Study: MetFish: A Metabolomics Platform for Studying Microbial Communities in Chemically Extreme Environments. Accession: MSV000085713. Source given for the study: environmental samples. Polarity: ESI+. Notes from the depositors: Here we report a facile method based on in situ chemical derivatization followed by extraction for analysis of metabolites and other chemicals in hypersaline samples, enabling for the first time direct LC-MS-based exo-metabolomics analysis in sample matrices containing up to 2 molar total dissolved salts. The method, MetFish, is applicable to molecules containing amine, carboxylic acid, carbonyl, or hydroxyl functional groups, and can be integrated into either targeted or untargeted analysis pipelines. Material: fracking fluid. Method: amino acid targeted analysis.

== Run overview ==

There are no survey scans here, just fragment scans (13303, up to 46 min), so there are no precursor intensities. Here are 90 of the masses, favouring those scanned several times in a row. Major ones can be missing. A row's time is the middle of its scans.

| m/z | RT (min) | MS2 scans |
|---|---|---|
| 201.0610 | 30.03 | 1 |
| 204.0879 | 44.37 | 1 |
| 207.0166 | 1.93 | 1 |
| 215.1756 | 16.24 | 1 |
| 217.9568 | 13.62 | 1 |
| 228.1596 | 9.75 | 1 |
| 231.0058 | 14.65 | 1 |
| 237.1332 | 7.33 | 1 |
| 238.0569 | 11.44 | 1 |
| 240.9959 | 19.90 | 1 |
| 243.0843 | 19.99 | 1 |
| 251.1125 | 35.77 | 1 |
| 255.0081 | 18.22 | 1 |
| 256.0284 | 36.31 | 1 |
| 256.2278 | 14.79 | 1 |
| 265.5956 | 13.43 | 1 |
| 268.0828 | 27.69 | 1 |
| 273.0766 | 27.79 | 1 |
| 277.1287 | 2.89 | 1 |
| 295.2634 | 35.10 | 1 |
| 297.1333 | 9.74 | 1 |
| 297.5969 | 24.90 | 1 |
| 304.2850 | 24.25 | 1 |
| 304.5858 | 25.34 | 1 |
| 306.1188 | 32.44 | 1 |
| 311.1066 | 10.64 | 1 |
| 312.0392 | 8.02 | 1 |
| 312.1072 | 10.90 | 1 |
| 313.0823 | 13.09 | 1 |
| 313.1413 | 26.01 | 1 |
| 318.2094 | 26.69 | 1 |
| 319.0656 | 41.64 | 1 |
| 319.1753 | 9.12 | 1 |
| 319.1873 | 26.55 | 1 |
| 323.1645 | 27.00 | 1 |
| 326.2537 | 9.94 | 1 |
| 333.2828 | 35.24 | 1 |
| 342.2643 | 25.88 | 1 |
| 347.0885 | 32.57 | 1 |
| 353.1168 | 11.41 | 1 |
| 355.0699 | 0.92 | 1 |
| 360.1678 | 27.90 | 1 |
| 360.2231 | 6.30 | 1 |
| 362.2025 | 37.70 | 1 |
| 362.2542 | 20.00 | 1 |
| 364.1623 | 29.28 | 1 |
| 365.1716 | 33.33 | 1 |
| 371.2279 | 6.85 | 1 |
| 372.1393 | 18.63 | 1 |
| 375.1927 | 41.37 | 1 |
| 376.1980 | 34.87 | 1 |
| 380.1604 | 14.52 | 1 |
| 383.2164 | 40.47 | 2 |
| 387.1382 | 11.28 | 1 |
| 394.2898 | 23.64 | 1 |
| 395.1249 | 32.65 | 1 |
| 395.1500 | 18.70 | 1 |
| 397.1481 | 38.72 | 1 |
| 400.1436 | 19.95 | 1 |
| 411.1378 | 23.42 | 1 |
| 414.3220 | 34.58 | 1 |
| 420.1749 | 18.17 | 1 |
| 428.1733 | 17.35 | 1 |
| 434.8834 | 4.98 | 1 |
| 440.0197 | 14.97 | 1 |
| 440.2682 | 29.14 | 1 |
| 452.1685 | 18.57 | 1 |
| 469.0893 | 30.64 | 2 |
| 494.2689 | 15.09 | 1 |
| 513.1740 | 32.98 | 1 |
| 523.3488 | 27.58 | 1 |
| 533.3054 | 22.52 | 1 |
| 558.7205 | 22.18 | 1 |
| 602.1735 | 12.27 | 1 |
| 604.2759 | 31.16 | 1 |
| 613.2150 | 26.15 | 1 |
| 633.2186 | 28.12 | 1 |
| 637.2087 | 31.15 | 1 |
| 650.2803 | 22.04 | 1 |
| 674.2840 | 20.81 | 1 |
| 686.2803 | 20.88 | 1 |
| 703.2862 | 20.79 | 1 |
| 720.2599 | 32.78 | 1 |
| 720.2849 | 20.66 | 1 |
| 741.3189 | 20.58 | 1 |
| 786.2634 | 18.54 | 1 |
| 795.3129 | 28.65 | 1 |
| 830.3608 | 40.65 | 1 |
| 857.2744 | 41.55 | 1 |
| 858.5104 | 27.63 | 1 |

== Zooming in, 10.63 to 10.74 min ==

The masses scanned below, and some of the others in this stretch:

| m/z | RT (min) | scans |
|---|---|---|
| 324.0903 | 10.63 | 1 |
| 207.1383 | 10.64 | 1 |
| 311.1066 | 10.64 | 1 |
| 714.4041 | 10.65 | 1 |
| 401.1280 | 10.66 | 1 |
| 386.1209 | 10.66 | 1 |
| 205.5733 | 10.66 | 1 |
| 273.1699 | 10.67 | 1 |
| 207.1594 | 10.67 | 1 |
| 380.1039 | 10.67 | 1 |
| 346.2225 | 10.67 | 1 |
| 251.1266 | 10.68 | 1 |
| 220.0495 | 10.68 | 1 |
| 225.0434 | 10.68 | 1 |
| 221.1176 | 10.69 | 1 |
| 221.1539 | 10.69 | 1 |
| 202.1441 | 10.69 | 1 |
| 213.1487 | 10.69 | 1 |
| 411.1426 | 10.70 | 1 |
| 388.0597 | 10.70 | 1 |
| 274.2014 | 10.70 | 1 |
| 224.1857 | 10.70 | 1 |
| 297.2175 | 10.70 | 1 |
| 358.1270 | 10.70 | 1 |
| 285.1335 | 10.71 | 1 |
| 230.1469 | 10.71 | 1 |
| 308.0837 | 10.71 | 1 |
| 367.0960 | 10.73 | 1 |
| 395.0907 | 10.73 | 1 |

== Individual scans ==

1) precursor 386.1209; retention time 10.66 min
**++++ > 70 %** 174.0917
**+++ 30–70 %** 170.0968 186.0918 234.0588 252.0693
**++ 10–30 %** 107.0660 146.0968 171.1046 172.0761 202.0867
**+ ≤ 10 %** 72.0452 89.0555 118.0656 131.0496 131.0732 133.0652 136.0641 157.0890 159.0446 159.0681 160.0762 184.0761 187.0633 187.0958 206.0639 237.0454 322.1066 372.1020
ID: Low-mass fragments fit 146.0968 C10H12N+, 72.0452 C3H6NO+. Ranked ion formulas (unconfirmed): C16H24N3O4S2+ 0.36.

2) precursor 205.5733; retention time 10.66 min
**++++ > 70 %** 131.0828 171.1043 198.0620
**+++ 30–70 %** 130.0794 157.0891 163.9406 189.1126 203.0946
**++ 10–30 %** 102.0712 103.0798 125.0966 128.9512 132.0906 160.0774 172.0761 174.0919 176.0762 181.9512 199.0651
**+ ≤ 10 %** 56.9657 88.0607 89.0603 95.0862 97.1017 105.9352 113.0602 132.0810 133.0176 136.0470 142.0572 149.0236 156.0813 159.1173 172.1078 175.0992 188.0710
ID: No annotation.

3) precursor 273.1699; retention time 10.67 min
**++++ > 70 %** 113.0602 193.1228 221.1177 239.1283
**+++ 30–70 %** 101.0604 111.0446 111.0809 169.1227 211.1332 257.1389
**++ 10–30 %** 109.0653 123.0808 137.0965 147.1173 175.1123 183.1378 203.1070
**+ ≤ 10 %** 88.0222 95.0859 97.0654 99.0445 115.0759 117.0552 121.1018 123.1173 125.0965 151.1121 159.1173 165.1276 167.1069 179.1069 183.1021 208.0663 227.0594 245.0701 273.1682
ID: Composition C14H25O5+; not identified further. Another ion of the same compound would help confirm this. (p = 0.94).
Peaks:
  95.0859 C7H11+
  97.0654 C6H9O+
  99.0445 C5H7O2+
  101.0604 C5H9O2+
  109.0653 C7H9O+
  111.0446 C6H7O2+
  111.0809 C7H11O+
  113.0602 C6H9O2+
  121.1018 C9H13+
  123.0808 C8H11O+
  123.1173 C9H15+
  137.0965 C9H13O+
  147.1173 C11H15+
  151.1121 C10H15O+
  165.1276 C11H17O+
  167.1069 C10H15O2+
  169.1227 C10H17O2+
  175.1123 C12H15O+
  179.1069 C11H15O2+
  183.1021 C10H15O3+ loss of C4H10O2
  193.1228 C12H17O2+
  203.1070 C13H15O2+
  211.1332 C12H19O3+ loss of C2H6O2
  221.1177 C13H17O3+
  239.1283 C13H19O4+
  257.1389 C13H21O5+ loss of CH4
  273.1682 precursor

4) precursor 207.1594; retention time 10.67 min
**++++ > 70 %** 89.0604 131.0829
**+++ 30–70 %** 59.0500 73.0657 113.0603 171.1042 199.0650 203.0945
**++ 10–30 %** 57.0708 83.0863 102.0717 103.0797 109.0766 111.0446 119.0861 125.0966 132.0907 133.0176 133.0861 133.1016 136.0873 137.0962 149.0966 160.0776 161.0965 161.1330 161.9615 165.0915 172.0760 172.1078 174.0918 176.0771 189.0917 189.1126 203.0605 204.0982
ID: Ion formula probably C10H23O4+.

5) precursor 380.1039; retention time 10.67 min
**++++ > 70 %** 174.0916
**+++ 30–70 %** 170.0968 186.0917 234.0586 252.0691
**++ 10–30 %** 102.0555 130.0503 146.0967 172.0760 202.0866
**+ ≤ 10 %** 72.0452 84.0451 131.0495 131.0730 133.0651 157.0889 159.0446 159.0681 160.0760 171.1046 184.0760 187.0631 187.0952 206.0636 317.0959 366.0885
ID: Low-mass fragments fit 146.0967 C10H12N+, 130.0503 C5H8NO3+, 102.0555 C4H8NO2+, 84.0451 C4H6NO+, 72.0452 C3H6NO+.

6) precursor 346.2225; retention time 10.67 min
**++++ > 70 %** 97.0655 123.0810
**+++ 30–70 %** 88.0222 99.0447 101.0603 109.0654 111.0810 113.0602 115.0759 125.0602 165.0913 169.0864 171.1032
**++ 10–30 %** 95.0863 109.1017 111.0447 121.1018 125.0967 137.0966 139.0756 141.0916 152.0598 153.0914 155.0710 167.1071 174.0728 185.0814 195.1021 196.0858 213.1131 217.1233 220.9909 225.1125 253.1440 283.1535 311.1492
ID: C17H32NO6+; most likely C17H28O6 as [M+NH4]+. No structure assigned. (p = 0.83).
Peaks:
  95.0863 C7H11+
  97.0655 C6H9O+
  99.0447 C5H7O2+
  101.0603 C5H9O2+
  109.0654 C7H9O+
  109.1017 C8H13+
  111.0447 C6H7O2+
  111.0810 C7H11O+
  113.0602 C6H9O2+
  115.0759 C6H11O2+
  121.1018 C9H13+
  123.0810 C8H11O+
  125.0602 C7H9O2+
  125.0967 C8H13O+
  137.0966 C9H13O+
  139.0756 C8H11O2+
  141.0916 C8H13O2+
  153.0914 C9H13O2+
  155.0710 C8H11O3+
  165.0913 C10H13O2+
  167.1071 C10H15O2+
  169.0864 C9H13O3+
  185.0814 C9H13O4+
  213.1131 C11H17O4+
  217.1233 C14H17O2+
  253.1440 C14H21O4+

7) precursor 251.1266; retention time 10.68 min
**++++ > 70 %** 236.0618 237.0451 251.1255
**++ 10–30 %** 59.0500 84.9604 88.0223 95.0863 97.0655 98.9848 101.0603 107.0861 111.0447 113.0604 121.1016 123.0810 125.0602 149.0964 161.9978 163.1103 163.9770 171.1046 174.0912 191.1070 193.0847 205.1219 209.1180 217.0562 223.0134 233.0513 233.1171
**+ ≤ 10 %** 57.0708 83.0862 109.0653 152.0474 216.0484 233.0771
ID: Ion formula probably C12H20NaO4+. Another ion of the same compound would help confirm this.

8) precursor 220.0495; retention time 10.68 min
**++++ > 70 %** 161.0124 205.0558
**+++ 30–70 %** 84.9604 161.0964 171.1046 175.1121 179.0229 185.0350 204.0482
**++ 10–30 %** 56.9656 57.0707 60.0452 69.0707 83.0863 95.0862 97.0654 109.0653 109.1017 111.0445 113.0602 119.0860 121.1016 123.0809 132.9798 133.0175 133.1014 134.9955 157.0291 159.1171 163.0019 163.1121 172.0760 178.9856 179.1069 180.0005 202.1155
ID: Low-mass fragments fit 113.0602 C6H9O2+, 111.0445 C6H7O2+, 69.0707 C5H9+, 60.0452 C2H6NO+, 57.0707 C4H9+.

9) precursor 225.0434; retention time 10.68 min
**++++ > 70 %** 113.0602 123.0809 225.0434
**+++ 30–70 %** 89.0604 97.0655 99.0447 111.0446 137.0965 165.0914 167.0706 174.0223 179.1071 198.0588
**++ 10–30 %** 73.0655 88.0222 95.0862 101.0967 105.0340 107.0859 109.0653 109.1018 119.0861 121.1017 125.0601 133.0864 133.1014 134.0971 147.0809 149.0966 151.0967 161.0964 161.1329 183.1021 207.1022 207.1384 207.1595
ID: Low-mass fragments fit 133.0864 C6H13O3+, 113.0602 C6H9O2+, 111.0446 C6H7O2+, 109.0653 C7H9O+, 101.0967 C6H13O+, 99.0447 C5H7O2+, 97.0655 C6H9O+, 89.0604 C4H9O2+, 73.0655 C4H9O+. Possible markers: 133.0864 (polyethylene glycol unit), 89.0604 (polyethylene glycol unit).

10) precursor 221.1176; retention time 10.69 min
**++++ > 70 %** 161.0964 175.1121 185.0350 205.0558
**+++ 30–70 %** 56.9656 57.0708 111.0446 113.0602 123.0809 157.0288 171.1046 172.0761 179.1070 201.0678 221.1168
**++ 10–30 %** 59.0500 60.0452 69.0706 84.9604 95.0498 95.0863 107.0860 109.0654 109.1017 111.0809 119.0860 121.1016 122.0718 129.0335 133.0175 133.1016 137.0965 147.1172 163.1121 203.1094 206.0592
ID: Composition C13H17O3+; not identified further. (p = 0.96).
Peaks:
  57.0708 C4H9+
  59.0500 C3H7O+
  69.0706 C5H9+
  95.0498 C6H7O+
  95.0863 C7H11+
  107.0860 C8H11+
  109.0654 C7H9O+
  109.1017 C8H13+
  111.0446 C6H7O2+
  111.0809 C7H11O+
  113.0602 C6H9O2+
  119.0860 C9H11+
  121.1016 C9H13+
  123.0809 C8H11O+ loss of C5H6O2
  133.1016 C10H13+ loss of C3H4O3
  137.0965 C9H13O+ loss of C4H4O2
  147.1172 C11H15+ loss of C2H2O3
  161.0964 C11H13O+ loss of C2H4O2
  163.1121 C11H15O+ loss of C2H2O2
  175.1121 C12H15O+ loss of CH2O2
  179.1070 C11H15O2+ loss of C2H2O
  221.1168 precursor

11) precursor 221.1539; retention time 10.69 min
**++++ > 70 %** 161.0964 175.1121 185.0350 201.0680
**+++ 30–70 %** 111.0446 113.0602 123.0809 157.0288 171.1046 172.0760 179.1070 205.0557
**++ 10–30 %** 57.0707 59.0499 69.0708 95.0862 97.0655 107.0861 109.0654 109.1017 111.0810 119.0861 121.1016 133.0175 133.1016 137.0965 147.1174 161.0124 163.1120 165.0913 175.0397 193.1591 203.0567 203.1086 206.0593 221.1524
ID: Composition C14H21O2+; not identified further. (p = 0.93).
Peaks:
  57.0707 C4H9+
  59.0499 C3H7O+
  69.0708 C5H9+
  95.0862 C7H11+
  97.0655 C6H9O+
  107.0861 C8H11+
  109.0654 C7H9O+
  109.1017 C8H13+
  111.0446 C6H7O2+
  111.0810 C7H11O+
  113.0602 C6H9O2+
  119.0861 C9H11+
  121.1016 C9H13+
  123.0809 C8H11O+ loss of C6H10O
  133.1016 C10H13+ loss of C4H8O2
  137.0965 C9H13O+ loss of C5H8O
  147.1174 C11H15+ loss of C3H6O2
  161.0964 C11H13O+ loss of C3H8O
  163.1120 C11H15O+ loss of C3H6O
  165.0913 C10H13O2+ loss of C4H8
  175.1121 C12H15O+ loss of C2H6O
  179.1070 C11H15O2+ loss of C3H6
  193.1591 C13H21O+ loss of CO
  221.1524 precursor
Candidates, with the chance of each:
  3,5-Di-tert-butyl-o-benzoquinone, CC(C)(C)C1=CC(=O)C(=O)C(C(C)(C)C)=C1 as [M+H]+ (0.17)
  Oxyphyllenodiol a, CC(C)C1CCC(=O)C2=C1C(O)C(C)(O)CC2 as [M+H-H2O]+ (0.03)
  not listed (0.80)

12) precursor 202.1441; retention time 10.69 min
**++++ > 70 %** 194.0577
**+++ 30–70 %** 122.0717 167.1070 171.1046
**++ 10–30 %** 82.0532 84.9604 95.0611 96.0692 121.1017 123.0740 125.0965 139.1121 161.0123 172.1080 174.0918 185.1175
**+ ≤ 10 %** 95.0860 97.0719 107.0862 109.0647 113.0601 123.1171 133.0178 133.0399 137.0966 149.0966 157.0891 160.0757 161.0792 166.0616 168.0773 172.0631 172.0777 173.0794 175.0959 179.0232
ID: Composition C10H20NO3+; not identified further.

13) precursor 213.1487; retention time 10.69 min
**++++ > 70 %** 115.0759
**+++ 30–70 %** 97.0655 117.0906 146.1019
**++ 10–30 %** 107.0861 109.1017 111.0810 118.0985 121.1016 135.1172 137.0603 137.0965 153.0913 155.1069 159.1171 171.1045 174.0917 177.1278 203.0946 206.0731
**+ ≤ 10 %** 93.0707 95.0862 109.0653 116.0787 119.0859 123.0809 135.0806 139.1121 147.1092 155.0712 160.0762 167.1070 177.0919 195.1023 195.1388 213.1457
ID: C12H21O3+; most likely C12H20O3 as [M+H]+. No structure assigned. (p = 0.88).
Peaks:
  93.0707 C7H9+
  95.0862 C7H11+
  97.0655 C6H9O+
  107.0861 C8H11+
  109.0653 C7H9O+
  109.1017 C8H13+
  111.0810 C7H11O+
  115.0759 C6H11O2+ loss of C6H10O
  119.0859 C9H11+
  121.1016 C9H13+ loss of C3H8O3
  123.0809 C8H11O+ loss of C4H10O2
  135.0806 C9H11O+
  135.1172 C10H15+ loss of C2H6O3
  137.0965 C9H13O+ loss of C3H8O2
  139.1121 C9H15O+ loss of C3H6O2
  153.0913 C9H13O2+ loss of C3H8O
  155.0712 C8H11O3+ loss of C4H10
  155.1069 C9H15O2+ loss of C3H6O
  159.1171 C12H15+ loss of 3 H2O
  167.1070 C10H15O2+ loss of C2H6O
  177.1278 C12H17O+ loss of 2 H2O
  195.1388 C12H19O2+ loss of H2O

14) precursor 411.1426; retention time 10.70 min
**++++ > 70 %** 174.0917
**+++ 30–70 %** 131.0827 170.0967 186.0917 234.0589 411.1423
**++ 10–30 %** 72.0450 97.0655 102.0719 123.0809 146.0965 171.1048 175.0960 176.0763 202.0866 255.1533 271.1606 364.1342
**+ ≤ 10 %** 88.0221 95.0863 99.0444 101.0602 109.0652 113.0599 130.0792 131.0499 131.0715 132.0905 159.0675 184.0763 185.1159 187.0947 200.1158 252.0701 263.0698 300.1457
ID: Low-mass fragments fit 159.0675 C8H7N4+, 146.0965 C10H12N+, 131.0715 C6H11O3+, 123.0809 C8H11O+, 109.0652 C7H9O+, 101.0602 C5H9O2+, 99.0444 C5H7O2+, 97.0655 C6H9O+, 95.0863 C7H11+, 72.0450 C3H6NO+.

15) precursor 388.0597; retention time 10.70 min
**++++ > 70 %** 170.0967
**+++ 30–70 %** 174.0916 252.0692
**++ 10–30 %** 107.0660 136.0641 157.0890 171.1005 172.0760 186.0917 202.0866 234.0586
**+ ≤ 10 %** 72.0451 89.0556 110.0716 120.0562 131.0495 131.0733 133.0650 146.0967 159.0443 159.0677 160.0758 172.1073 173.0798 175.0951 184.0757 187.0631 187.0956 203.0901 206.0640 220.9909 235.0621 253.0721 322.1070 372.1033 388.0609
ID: Low-mass fragments fit 146.0967 C10H12N+. Ranked ion formulas (unconfirmed): C17H14N3O6S+ 0.23.

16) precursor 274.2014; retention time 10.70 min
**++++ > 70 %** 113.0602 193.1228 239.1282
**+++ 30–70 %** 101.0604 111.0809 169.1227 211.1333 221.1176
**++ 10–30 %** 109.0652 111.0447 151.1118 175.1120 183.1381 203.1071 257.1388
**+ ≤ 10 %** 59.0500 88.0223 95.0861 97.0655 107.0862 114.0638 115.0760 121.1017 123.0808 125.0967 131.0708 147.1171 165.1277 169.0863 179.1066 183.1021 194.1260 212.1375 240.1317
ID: Ion formula probably C14H28NO4+. (p = 0.81).
Peaks:
  59.0500 C3H7O+
  95.0861 C7H11+
  97.0655 C6H9O+
  101.0604 C5H9O2+
  109.0652 C7H9O+
  111.0447 C6H7O2+
  111.0809 C7H11O+
  113.0602 C6H9O2+
  123.0808 C8H11O+
  147.1171 C11H15+
  165.1277 C11H17O+
  169.1227 C10H17O2+
  175.1120 C12H15O+
  183.1381 C11H19O2+ loss of C3H9NO2
  193.1228 C12H17O2+
  211.1333 C12H19O3+

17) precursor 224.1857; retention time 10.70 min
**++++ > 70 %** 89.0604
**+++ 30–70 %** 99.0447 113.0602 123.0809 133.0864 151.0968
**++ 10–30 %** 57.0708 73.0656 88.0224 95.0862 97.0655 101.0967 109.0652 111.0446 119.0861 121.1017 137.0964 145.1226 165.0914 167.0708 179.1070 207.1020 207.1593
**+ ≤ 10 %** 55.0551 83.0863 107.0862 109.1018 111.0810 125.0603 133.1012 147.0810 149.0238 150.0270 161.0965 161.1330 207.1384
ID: Tentatively Triethylene glycol monobutyl ether, CCCCOCCOCCOCCO (C10H22O4, [M+NH4]+). (p = 0.56).
Peaks:
  55.0551 C4H7+
  57.0708 C4H9+
  73.0656 C4H9O+
  83.0863 C6H11+
  89.0604 C4H9O2+
  95.0862 C7H11+
  97.0655 C6H9O+
  99.0447 C5H7O2+
  101.0967 C6H13O+
  107.0862 C8H11+
  109.0652 C7H9O+
  109.1018 C8H13+
  111.0810 C7H11O+
  113.0602 C6H9O2+
  119.0861 C9H11+
  121.1017 C9H13+
  123.0809 C8H11O+
  145.1226 C8H17O2+
  151.0968 C6H15O4+ loss of C4H11N
  207.1593 C10H23O4+ loss of NH3
Candidates for C10H22O4 [M+NH4]+, with the chance of each:
  Triethylene glycol monobutyl ether, CCCCOCCOCCOCCO (0.56)
  not listed (0.44)

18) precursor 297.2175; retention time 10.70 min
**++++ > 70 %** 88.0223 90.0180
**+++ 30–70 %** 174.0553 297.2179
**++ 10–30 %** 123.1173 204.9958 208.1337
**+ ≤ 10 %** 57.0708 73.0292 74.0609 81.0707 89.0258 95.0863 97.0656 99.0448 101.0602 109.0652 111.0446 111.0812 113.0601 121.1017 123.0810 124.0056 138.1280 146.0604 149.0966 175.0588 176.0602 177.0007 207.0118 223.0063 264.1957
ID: Low-mass fragments fit 138.1280 C9H16N+, 123.1173 C9H15+, 123.0810 C8H11O+, 99.0448 C5H7O2+.

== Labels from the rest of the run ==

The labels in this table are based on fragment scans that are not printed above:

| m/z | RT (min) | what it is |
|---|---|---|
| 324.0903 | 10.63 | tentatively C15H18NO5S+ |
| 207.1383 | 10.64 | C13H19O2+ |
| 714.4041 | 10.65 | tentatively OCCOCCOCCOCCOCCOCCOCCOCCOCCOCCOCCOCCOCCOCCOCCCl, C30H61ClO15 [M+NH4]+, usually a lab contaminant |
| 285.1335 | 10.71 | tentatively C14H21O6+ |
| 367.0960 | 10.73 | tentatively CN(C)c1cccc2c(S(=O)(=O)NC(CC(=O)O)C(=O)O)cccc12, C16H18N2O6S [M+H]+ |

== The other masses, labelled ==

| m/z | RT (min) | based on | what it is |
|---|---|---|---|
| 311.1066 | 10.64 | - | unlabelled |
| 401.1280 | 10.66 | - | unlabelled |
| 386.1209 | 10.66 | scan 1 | unlabelled |
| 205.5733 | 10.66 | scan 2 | unlabelled |
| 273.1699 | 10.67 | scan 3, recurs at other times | probably C14H25O5+ (perhaps background, or a peak's tail) |
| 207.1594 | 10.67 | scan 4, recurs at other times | tentatively C10H23O4+ (perhaps background, or a peak's tail) |
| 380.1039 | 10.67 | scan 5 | unlabelled |
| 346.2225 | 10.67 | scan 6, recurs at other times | probably C17H28O6 [M+NH4]+ (perhaps background, or a peak's tail) |
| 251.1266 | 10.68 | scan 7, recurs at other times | tentatively C12H20NaO4+ (perhaps background, or a peak's tail) |
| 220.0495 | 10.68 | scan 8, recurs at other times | unlabelled (perhaps background, or a peak's tail) |
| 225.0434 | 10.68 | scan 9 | unlabelled |
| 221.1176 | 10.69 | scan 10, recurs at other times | C13H17O3+ (perhaps background, or a peak's tail) |
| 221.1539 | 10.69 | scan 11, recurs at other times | C14H21O2+ (perhaps background, or a peak's tail) |
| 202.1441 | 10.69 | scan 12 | probably C10H20NO3+ |
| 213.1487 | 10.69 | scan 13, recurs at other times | probably C12H20O3 [M+H]+ (perhaps background, or a peak's tail) |
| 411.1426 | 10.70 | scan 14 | unlabelled |
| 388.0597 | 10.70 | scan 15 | unlabelled |
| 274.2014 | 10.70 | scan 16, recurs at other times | tentatively C14H28NO4+ (perhaps background, or a peak's tail) |
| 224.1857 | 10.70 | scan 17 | tentatively Triethylene glycol monobutyl ether, C10H22O4 [M+NH4]+, usually a lab contaminant |
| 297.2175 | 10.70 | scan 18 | unlabelled |
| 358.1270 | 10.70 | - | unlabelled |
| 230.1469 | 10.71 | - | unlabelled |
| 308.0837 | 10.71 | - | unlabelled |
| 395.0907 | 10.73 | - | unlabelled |